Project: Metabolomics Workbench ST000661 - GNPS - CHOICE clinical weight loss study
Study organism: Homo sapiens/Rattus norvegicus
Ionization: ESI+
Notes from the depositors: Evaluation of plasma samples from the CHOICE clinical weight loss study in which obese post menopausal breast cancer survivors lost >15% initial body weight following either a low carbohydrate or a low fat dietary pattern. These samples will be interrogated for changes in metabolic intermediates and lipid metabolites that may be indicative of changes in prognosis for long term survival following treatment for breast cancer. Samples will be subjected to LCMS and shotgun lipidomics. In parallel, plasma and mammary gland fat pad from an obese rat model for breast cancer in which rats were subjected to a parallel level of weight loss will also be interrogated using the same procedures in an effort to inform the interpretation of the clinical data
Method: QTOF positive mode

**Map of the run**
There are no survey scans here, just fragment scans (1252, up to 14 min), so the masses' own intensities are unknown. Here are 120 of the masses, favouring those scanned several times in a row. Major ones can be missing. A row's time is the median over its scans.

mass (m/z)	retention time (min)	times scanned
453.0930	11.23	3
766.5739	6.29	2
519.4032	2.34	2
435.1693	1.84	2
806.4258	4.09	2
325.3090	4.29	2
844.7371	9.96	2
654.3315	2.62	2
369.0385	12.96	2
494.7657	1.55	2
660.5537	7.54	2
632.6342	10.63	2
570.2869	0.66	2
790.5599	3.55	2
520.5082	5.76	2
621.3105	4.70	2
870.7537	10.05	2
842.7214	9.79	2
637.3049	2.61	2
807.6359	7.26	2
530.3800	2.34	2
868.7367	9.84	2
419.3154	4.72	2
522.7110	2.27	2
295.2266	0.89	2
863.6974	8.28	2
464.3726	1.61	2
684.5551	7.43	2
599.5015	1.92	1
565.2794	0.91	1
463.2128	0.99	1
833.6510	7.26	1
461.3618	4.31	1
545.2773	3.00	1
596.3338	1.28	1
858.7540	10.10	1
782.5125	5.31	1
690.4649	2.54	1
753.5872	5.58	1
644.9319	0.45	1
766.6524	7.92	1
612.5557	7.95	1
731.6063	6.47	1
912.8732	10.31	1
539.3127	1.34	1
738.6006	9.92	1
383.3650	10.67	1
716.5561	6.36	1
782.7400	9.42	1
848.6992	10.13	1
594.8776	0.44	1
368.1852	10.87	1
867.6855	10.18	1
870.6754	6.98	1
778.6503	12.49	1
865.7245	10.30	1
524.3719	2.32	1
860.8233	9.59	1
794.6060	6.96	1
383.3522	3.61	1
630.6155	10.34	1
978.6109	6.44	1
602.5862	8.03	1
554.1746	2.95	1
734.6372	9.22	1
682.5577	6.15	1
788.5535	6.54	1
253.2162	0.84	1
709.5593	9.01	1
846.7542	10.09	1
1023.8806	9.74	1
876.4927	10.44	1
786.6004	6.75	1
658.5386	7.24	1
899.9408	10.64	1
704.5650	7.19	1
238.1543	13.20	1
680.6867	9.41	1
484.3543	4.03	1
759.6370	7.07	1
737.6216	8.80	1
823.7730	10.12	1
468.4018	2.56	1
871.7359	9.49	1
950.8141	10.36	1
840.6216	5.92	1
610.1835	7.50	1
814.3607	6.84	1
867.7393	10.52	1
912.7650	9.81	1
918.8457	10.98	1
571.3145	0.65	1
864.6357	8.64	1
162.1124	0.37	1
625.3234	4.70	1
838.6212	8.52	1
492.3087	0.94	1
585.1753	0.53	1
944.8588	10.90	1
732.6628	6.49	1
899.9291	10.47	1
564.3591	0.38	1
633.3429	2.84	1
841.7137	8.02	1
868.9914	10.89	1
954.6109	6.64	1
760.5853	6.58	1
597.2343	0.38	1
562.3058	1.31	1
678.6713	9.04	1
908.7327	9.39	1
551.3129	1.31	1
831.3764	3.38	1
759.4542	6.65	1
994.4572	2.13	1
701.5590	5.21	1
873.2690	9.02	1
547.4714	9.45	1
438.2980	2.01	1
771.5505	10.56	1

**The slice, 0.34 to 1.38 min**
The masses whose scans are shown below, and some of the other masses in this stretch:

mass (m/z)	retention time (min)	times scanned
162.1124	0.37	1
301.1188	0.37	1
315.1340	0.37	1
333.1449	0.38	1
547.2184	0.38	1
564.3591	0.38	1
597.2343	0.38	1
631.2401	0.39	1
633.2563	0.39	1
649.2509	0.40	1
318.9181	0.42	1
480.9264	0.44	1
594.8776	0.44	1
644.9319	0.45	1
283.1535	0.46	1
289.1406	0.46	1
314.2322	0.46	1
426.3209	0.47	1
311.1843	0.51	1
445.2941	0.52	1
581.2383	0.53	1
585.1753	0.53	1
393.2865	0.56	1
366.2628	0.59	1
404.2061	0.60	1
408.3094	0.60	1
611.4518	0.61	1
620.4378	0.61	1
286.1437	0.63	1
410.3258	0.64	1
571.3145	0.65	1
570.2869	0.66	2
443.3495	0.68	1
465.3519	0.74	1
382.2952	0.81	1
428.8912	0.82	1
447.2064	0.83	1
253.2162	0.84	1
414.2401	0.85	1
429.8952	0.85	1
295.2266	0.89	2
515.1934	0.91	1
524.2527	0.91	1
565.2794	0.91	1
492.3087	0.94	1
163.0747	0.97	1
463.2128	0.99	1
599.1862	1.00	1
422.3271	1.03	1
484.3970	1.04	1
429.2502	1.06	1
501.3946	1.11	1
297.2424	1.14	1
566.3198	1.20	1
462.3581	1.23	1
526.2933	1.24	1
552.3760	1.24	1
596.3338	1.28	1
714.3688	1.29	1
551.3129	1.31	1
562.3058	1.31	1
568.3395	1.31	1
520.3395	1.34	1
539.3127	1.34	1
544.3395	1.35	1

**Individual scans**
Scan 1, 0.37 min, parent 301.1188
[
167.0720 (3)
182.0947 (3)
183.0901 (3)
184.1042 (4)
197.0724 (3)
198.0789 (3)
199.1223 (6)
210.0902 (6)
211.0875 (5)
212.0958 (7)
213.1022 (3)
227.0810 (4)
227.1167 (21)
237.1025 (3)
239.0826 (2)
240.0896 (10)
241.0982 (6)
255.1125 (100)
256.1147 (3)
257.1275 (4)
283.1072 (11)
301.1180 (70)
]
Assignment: Ion formula C16H17N2O4+; adduct and structure open. Possibly formed in the source. Estimated probability 1.00.
Peak assignments: 199.1223: C13H15N2+; 211.0875: C13H11N2O+ (loss of C3H6O3); 227.0810: C13H11N2O2+ (loss of C3H6O2); 227.1167: C14H15N2O+ (loss of C2H2O3); 241.0982: C14H13N2O2+ (loss of C2H4O2); 255.1125: C15H15N2O2+ (loss of CH2O2); 283.1072: C16H15N2O3+ (loss of H2O); 301.1180: C16H17N2O4+ (precursor)

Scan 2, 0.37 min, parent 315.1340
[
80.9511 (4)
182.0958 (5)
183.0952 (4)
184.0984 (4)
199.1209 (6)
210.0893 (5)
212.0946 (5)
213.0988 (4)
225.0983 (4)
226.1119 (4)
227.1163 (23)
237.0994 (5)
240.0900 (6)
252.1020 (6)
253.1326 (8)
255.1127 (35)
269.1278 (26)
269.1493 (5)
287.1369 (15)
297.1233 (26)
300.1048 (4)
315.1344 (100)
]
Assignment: Ion formula C17H19N2O4+; adduct and structure open. Estimated probability 1.00. Class: Tetrapyrroles and derivatives. Possibly formed in the source.
Peak assignments: 182.0958: C13H12N+; 210.0893: C11H14O4+•; 212.0946: C13H12N2O+•; 213.0988: C10H15NO4+•; 237.0994: C12H15NO4+•; 240.0900: C14H12N2O2+•; 252.1020: C16H14NO2+ (loss of CH5NO2); 253.1326: C16H17N2O+ (loss of CH2O3); 255.1127: C15H15N2O2+ (loss of C2H4O2); 269.1278: C16H17N2O2+ (loss of CH2O2); 297.1233: C17H17N2O3+ (loss of H2O); 315.1344: C17H19N2O4+ (precursor)

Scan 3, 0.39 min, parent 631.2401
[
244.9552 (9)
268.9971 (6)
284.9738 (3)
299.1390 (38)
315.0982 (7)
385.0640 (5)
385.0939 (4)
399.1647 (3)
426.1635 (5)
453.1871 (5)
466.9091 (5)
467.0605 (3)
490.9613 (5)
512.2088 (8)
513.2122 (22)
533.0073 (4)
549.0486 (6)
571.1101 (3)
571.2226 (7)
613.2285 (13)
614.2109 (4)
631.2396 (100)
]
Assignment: Ion formula C33H35N4O9+; adduct and structure open. Another ion of the same compound would help confirm this. Estimated probability 0.91.
Peak assignments: 299.1390: C17H19N2O3+; 315.0982: C16H15N2O5+; 385.0939: C21H13N4O4+; 426.1635: C19H26N2O9+•; 453.1871: C21H29N2O9+; 512.2088: C31H30NO6+; 613.2285: C33H33N4O8+ (loss of H2O); 614.2109: C33H32N3O9+ (loss of NH3); 631.2396: C33H35N4O9+ (precursor)

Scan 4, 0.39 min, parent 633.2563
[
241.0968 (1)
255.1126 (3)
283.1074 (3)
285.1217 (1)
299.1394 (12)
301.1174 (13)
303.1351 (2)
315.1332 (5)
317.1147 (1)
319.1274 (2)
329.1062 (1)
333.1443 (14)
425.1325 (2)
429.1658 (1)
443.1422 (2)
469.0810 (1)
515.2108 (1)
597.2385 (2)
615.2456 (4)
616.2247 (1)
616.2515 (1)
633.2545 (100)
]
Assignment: Likely formula C33H36N4O9 ([M+H]+, ion C33H37N4O9+). Estimated probability 0.92.
Peak assignments: 241.0968: C14H13N2O2+; 255.1126: C15H15N2O2+; 283.1074: C16H15N2O3+; 299.1394: C17H19N2O3+; 301.1174: C16H17N2O4+; 303.1351: C16H19N2O4+; 315.1332: C17H19N2O4+; 319.1274: C16H19N2O5+; 329.1062: C24H13N2+; 333.1443: C17H21N2O5+; 425.1325: C22H21N2O7+; 429.1658: C22H25N2O7+; 615.2456: C33H35N4O8+ (loss of H2O); 633.2545: C33H37N4O9+ (precursor)

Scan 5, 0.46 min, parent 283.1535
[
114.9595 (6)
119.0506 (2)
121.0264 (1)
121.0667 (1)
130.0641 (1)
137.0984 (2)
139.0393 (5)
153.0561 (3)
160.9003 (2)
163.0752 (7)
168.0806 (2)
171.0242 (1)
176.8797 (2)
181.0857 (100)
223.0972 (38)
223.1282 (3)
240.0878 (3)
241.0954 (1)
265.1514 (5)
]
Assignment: Likely formula C15H22O5 ([M+H]+, ion C15H23O5+). Estimated probability 0.79.
Peak assignments: 139.0393: C7H7O3+; 163.0752: C10H11O2+; 181.0857: C10H13O3+; 223.0972: C12H15O4+ (loss of C3H8O)

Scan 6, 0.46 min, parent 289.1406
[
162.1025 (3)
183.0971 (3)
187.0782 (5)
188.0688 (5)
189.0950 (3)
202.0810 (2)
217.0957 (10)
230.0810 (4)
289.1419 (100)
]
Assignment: Ion formula C15H22NaO4+; adduct and structure open. Another ion of the same compound would help confirm this.

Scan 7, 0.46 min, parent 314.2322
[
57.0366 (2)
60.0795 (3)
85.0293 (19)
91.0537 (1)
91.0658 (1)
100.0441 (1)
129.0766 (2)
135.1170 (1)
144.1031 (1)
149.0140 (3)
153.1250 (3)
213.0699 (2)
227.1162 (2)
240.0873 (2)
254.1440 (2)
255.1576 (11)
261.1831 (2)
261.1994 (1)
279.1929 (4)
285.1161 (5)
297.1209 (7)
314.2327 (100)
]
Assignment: Level 3: CAR 10:1 | C17H31NO4 | [M+H]+.
Peak assignments: 85.0293: C4H5O2+; 91.0537: C7H7+; 135.1170: C10H15+; 314.2327: C17H32NO4+ (precursor)

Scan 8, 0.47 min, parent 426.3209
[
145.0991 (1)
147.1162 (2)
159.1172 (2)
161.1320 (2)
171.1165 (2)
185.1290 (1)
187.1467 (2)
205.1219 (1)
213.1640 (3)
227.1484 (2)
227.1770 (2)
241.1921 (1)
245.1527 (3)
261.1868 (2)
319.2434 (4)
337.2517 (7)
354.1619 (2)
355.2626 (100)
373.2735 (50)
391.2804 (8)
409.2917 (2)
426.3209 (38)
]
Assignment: [M+NH4]+, C24H40O5, O=C(O)CCC(C)C1CCC2C3C(O)CC4CC(O)CCC4(C)C3CC(O)C12C, cholic acid [level 2].
Peak assignments: 147.1162: C11H15+; 159.1172: C12H15+; 161.1320: C12H17+; 213.1640: C16H21+; 337.2517: C24H33O+; 355.2626: C24H35O2+; 373.2735: C24H37O3+ (loss of 2 H2O + NH3); 426.3209: C24H44NO5+ (precursor)

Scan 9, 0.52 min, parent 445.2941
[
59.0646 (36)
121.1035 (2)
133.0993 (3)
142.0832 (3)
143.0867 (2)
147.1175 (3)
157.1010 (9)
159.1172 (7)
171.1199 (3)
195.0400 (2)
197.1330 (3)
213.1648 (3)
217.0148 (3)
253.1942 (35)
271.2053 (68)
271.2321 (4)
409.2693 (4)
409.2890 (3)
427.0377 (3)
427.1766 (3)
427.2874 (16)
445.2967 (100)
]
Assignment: Likely formula C27H40O5 ([M+H]+, ion C27H41O5+). A better scan would help confirm this. Estimated probability 0.81.
Peak assignments: 147.1175: C11H15+; 157.1010: C12H13+; 159.1172: C12H15+; 253.1942: C19H25+; 271.2053: C19H27O+; 445.2967: C27H41O5+ (precursor)

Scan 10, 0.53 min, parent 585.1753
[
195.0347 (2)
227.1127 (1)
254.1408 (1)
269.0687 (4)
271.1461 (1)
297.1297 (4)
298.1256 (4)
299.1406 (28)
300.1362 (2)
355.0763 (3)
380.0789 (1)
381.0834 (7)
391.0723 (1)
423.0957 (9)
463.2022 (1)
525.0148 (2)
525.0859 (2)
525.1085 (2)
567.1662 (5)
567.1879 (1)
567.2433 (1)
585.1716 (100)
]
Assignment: Losses from the precursor: H2O to 567.1662.

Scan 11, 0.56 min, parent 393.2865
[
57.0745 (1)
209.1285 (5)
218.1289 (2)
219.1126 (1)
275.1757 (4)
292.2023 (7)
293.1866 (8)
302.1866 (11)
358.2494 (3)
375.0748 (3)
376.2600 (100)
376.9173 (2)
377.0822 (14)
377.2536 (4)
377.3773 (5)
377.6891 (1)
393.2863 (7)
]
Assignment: Ion formula C21H37N4O3+; adduct and structure open. Estimated probability 0.97.
Peak assignments: 209.1285: C11H17N2O2+; 292.2023: C16H26N3O2+; 293.1866: C16H25N2O3+; 302.1866: C19H26O3+•; 376.2600: C21H34N3O3+ (loss of NH3); 393.2863: C21H37N4O3+ (precursor)

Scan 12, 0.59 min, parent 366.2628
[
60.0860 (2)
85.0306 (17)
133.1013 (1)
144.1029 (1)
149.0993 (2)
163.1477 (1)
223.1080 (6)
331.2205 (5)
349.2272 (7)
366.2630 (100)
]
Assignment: Tentative composition C21H36NO4+.

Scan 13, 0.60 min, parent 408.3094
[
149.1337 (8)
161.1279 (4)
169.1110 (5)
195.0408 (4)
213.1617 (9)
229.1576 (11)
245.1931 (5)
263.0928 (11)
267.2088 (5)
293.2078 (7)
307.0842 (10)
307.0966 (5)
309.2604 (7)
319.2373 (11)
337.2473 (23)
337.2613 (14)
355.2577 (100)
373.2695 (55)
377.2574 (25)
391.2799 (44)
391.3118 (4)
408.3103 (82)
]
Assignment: Tentative composition C24H42NO4+. A better scan would help confirm this.

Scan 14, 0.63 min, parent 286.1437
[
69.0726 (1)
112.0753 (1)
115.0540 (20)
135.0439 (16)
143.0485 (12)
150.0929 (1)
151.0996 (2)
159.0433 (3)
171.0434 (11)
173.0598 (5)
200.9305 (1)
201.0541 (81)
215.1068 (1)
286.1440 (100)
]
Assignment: Putatively Piperine (C17H19NO3, [M+H]+): O=C(C=CC=Cc1ccc2c(c1)OCO2)N1CCCCC1.
Peak assignments: 115.0540: C9H7+; 135.0439: C8H7O2+; 143.0485: C10H7O+; 159.0433: C10H7O2+; 171.0434: C11H7O2+; 173.0598: C11H9O2+ (piece *C=CC=Cc1ccc2c(c1)OCO2); 201.0541: C12H9O3+ (piece *C(=O)C=CC=Cc1ccc2c(c1)OCO2); 286.1440: C17H20NO3+ (precursor)

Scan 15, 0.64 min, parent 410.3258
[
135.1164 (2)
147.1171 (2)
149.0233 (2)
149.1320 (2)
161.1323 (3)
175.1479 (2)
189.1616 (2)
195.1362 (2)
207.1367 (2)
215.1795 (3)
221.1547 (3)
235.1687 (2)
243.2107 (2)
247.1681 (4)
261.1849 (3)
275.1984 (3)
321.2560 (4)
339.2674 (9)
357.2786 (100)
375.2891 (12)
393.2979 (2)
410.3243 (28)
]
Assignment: [M+NH4]+ of C24H40O4: ChenoDeoxyCholic acid, CC(CCC(=O)O)C1CCC2C3C(O)CC4CC(O)CCC4(C)C3CCC12C, or an isomer much like it. Estimated probability 0.96.
Peak assignments: 339.2674: C24H35O+; 357.2786: C24H37O2+ (loss of 2 H2O + NH3); 375.2891: C24H39O3+ (loss of H2O + NH3); 410.3243: C24H44NO4+ (precursor)

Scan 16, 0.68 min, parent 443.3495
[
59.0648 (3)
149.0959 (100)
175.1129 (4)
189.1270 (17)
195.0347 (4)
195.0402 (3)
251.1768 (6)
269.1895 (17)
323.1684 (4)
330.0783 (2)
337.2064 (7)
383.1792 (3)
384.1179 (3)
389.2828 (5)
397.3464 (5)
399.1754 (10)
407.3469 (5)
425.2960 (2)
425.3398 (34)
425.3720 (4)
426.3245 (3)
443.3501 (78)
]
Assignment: Tentative composition C29H47O3+. A better scan would help confirm this. Estimated probability 0.62.
Peak assignments: 149.0959: C10H13O+; 189.1270: C13H17O+; 269.1895: C19H25O+; 397.3464: C28H45O+ (loss of CH2O2); 425.3398: C29H45O2+ (loss of H2O); 443.3501: C29H47O3+ (precursor)

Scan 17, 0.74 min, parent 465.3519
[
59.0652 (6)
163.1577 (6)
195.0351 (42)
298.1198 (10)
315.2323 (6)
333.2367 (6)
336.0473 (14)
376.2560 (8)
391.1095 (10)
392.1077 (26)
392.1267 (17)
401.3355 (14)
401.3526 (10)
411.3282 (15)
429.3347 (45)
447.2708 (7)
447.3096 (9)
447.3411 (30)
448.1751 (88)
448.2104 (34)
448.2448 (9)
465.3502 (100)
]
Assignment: Losses from the precursor: H2O to 447.3411, CH2O2 + H2O to 401.3355.

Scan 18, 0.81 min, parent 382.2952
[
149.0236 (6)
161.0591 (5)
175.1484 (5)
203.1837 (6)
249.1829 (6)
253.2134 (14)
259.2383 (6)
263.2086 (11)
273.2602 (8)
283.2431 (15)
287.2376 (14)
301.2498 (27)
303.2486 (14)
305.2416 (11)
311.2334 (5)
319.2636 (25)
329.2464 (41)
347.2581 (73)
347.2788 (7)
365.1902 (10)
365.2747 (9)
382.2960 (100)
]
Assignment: Ion formula C22H40NO4+; adduct and structure open. Estimated probability 0.96.
Peak assignments: 149.0236: C8H5O3+; 161.0591: C10H9O2+; 175.1484: C13H19+; 283.2431: C21H31+; 287.2376: C20H31O+; 319.2636: C21H35O2+ (loss of CH5NO2); 329.2464: C22H33O2+ (loss of 2 H2O + NH3); 347.2581: C22H35O3+ (loss of H2O + NH3); 382.2960: C22H40NO4+ (precursor)

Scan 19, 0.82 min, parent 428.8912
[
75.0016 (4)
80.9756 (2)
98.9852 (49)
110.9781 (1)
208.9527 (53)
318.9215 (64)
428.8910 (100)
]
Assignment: Likely formula C9H15Cl6O4P ([M+H]+, ion C9H16Cl6O4P+). Estimated probability 1.00.
Ranked candidates for C9H15Cl6O4P [M+H]+: Tris(1,3-dichloro-2-propyl) phosphate, O=P(OC(CCl)CCl)(OC(CCl)CCl)OC(CCl)CCl (0.11); not listed (0.89)
Peak assignments: 208.9527: C3H8Cl2O4P+; 428.8910: C9H16Cl6O4P+ (precursor)

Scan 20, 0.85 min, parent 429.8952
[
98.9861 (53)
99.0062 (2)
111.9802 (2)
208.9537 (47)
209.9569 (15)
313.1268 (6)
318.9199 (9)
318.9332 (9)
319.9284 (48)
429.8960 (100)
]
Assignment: Likely formula C9H15Cl6O4P ([M+H]+, ion C9H16Cl6O4P+). Estimated probability 0.80. Class: Organic phosphoric acids and derivatives. What was isolated is the M+1 isotope of that ion.

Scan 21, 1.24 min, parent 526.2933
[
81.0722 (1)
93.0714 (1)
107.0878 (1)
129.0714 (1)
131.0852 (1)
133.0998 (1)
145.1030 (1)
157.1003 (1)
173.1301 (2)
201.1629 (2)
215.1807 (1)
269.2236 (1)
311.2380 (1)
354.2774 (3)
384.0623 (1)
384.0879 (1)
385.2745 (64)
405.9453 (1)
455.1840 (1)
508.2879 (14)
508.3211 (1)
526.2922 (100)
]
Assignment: Level 3: LPE 22:6 | C27H44NO7P | [M+H]+.
Peak assignments: 385.2745: C25H37O3+; 526.2922: C27H45NO7P+ (precursor)

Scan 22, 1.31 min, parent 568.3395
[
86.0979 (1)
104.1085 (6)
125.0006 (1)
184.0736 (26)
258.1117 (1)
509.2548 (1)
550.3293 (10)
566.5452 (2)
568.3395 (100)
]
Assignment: LPC 22:6, C30H50NO7P, [M+H]+ (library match).
Peak assignments: 125.0006: C2H6O4P+; 184.0736: C5H15NO4P+; 258.1117: C15H16NO3+; 550.3293: C30H49NO6P+ (loss of H2O); 568.3395: C30H51NO7P+ (precursor)

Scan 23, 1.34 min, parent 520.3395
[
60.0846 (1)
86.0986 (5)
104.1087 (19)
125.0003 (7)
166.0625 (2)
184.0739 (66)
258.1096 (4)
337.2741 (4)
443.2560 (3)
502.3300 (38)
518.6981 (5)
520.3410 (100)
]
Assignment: [M+H]+ of LPC 18:2, C26H50NO7P; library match, given at the level the spectrum supports.
Peak assignments: 125.0003: C2H6O4P+; 184.0739: C5H15NO4P+; 258.1096: C8H21NO6P+; 337.2741: C21H37O3+; 443.2560: C23H40O6P+; 502.3300: C26H49NO6P+ (loss of H2O); 520.3410: C26H51NO7P+ (precursor)

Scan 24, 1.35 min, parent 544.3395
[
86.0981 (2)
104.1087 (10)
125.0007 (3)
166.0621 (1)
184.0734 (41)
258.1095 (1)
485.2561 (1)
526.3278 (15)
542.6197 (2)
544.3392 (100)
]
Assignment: Ion formula C28H51NO7P+; adduct and structure open. Estimated probability 1.00. Class: Glycerophospholipids.
Peak assignments: 125.0007: C2H6O4P+; 184.0734: C5H15NO4P+; 526.3278: C28H49NO6P+ (loss of H2O); 544.3392: C28H51NO7P+ (precursor)

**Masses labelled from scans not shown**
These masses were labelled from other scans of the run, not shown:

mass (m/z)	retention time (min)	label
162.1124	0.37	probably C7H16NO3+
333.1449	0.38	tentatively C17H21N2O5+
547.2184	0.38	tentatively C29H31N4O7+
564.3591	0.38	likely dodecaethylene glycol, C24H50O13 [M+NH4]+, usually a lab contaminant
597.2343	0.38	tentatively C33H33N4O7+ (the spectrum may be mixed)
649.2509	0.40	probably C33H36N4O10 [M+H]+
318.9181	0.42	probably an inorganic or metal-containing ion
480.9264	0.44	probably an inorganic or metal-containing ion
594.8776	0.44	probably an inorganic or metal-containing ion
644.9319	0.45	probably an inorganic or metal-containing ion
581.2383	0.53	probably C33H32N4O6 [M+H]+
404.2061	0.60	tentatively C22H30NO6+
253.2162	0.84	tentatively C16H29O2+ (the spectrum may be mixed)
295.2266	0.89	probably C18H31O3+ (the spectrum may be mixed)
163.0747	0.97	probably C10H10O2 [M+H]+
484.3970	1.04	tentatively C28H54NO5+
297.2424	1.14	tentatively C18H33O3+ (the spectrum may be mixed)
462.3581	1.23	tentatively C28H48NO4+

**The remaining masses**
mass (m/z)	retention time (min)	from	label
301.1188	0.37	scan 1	C16H17N2O4+
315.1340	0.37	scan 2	C17H19N2O4+
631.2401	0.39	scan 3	probably C33H35N4O9+
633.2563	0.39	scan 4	probably C33H36N4O9 [M+H]+
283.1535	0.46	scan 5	probably C15H22O5 [M+H]+
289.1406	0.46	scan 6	probably C15H22NaO4+
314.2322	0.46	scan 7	CAR 10:1, C17H31NO4 [M+H]+
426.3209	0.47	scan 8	putatively cholic acid, C24H40O5 [M+NH4]+
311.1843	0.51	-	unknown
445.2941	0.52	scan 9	probably C27H40O5 [M+H]+
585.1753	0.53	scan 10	unknown
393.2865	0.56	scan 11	C21H37N4O3+
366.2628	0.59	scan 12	tentatively C21H36NO4+
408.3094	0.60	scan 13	tentatively C24H42NO4+
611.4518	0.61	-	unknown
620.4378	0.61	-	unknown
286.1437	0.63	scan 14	putatively Piperine, C17H19NO3 [M+H]+
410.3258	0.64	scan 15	ChenoDeoxyCholic acid or an isomer, C24H40O4 [M+NH4]+
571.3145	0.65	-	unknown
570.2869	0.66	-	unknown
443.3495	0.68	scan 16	tentatively C29H47O3+
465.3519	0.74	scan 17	unknown
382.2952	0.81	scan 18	C22H40NO4+
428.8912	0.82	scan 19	probably C9H15Cl6O4P [M+H]+
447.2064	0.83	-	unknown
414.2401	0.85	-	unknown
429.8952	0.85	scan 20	perhaps an isotope peak of C9H16Cl6O4P+
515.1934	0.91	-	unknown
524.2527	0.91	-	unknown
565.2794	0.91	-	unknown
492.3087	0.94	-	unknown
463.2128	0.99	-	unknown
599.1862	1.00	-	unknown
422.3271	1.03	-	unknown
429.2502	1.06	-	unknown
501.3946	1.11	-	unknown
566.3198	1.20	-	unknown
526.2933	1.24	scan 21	LPE 22:6, C27H44NO7P [M+H]+
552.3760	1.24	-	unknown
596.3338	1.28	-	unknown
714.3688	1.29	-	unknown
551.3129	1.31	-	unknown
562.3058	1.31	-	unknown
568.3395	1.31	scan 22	putatively LPC 22:6, C30H50NO7P [M+H]+
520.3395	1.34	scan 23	putatively LPC 18:2, C26H50NO7P [M+H]+
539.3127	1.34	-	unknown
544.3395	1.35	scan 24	C28H51NO7P+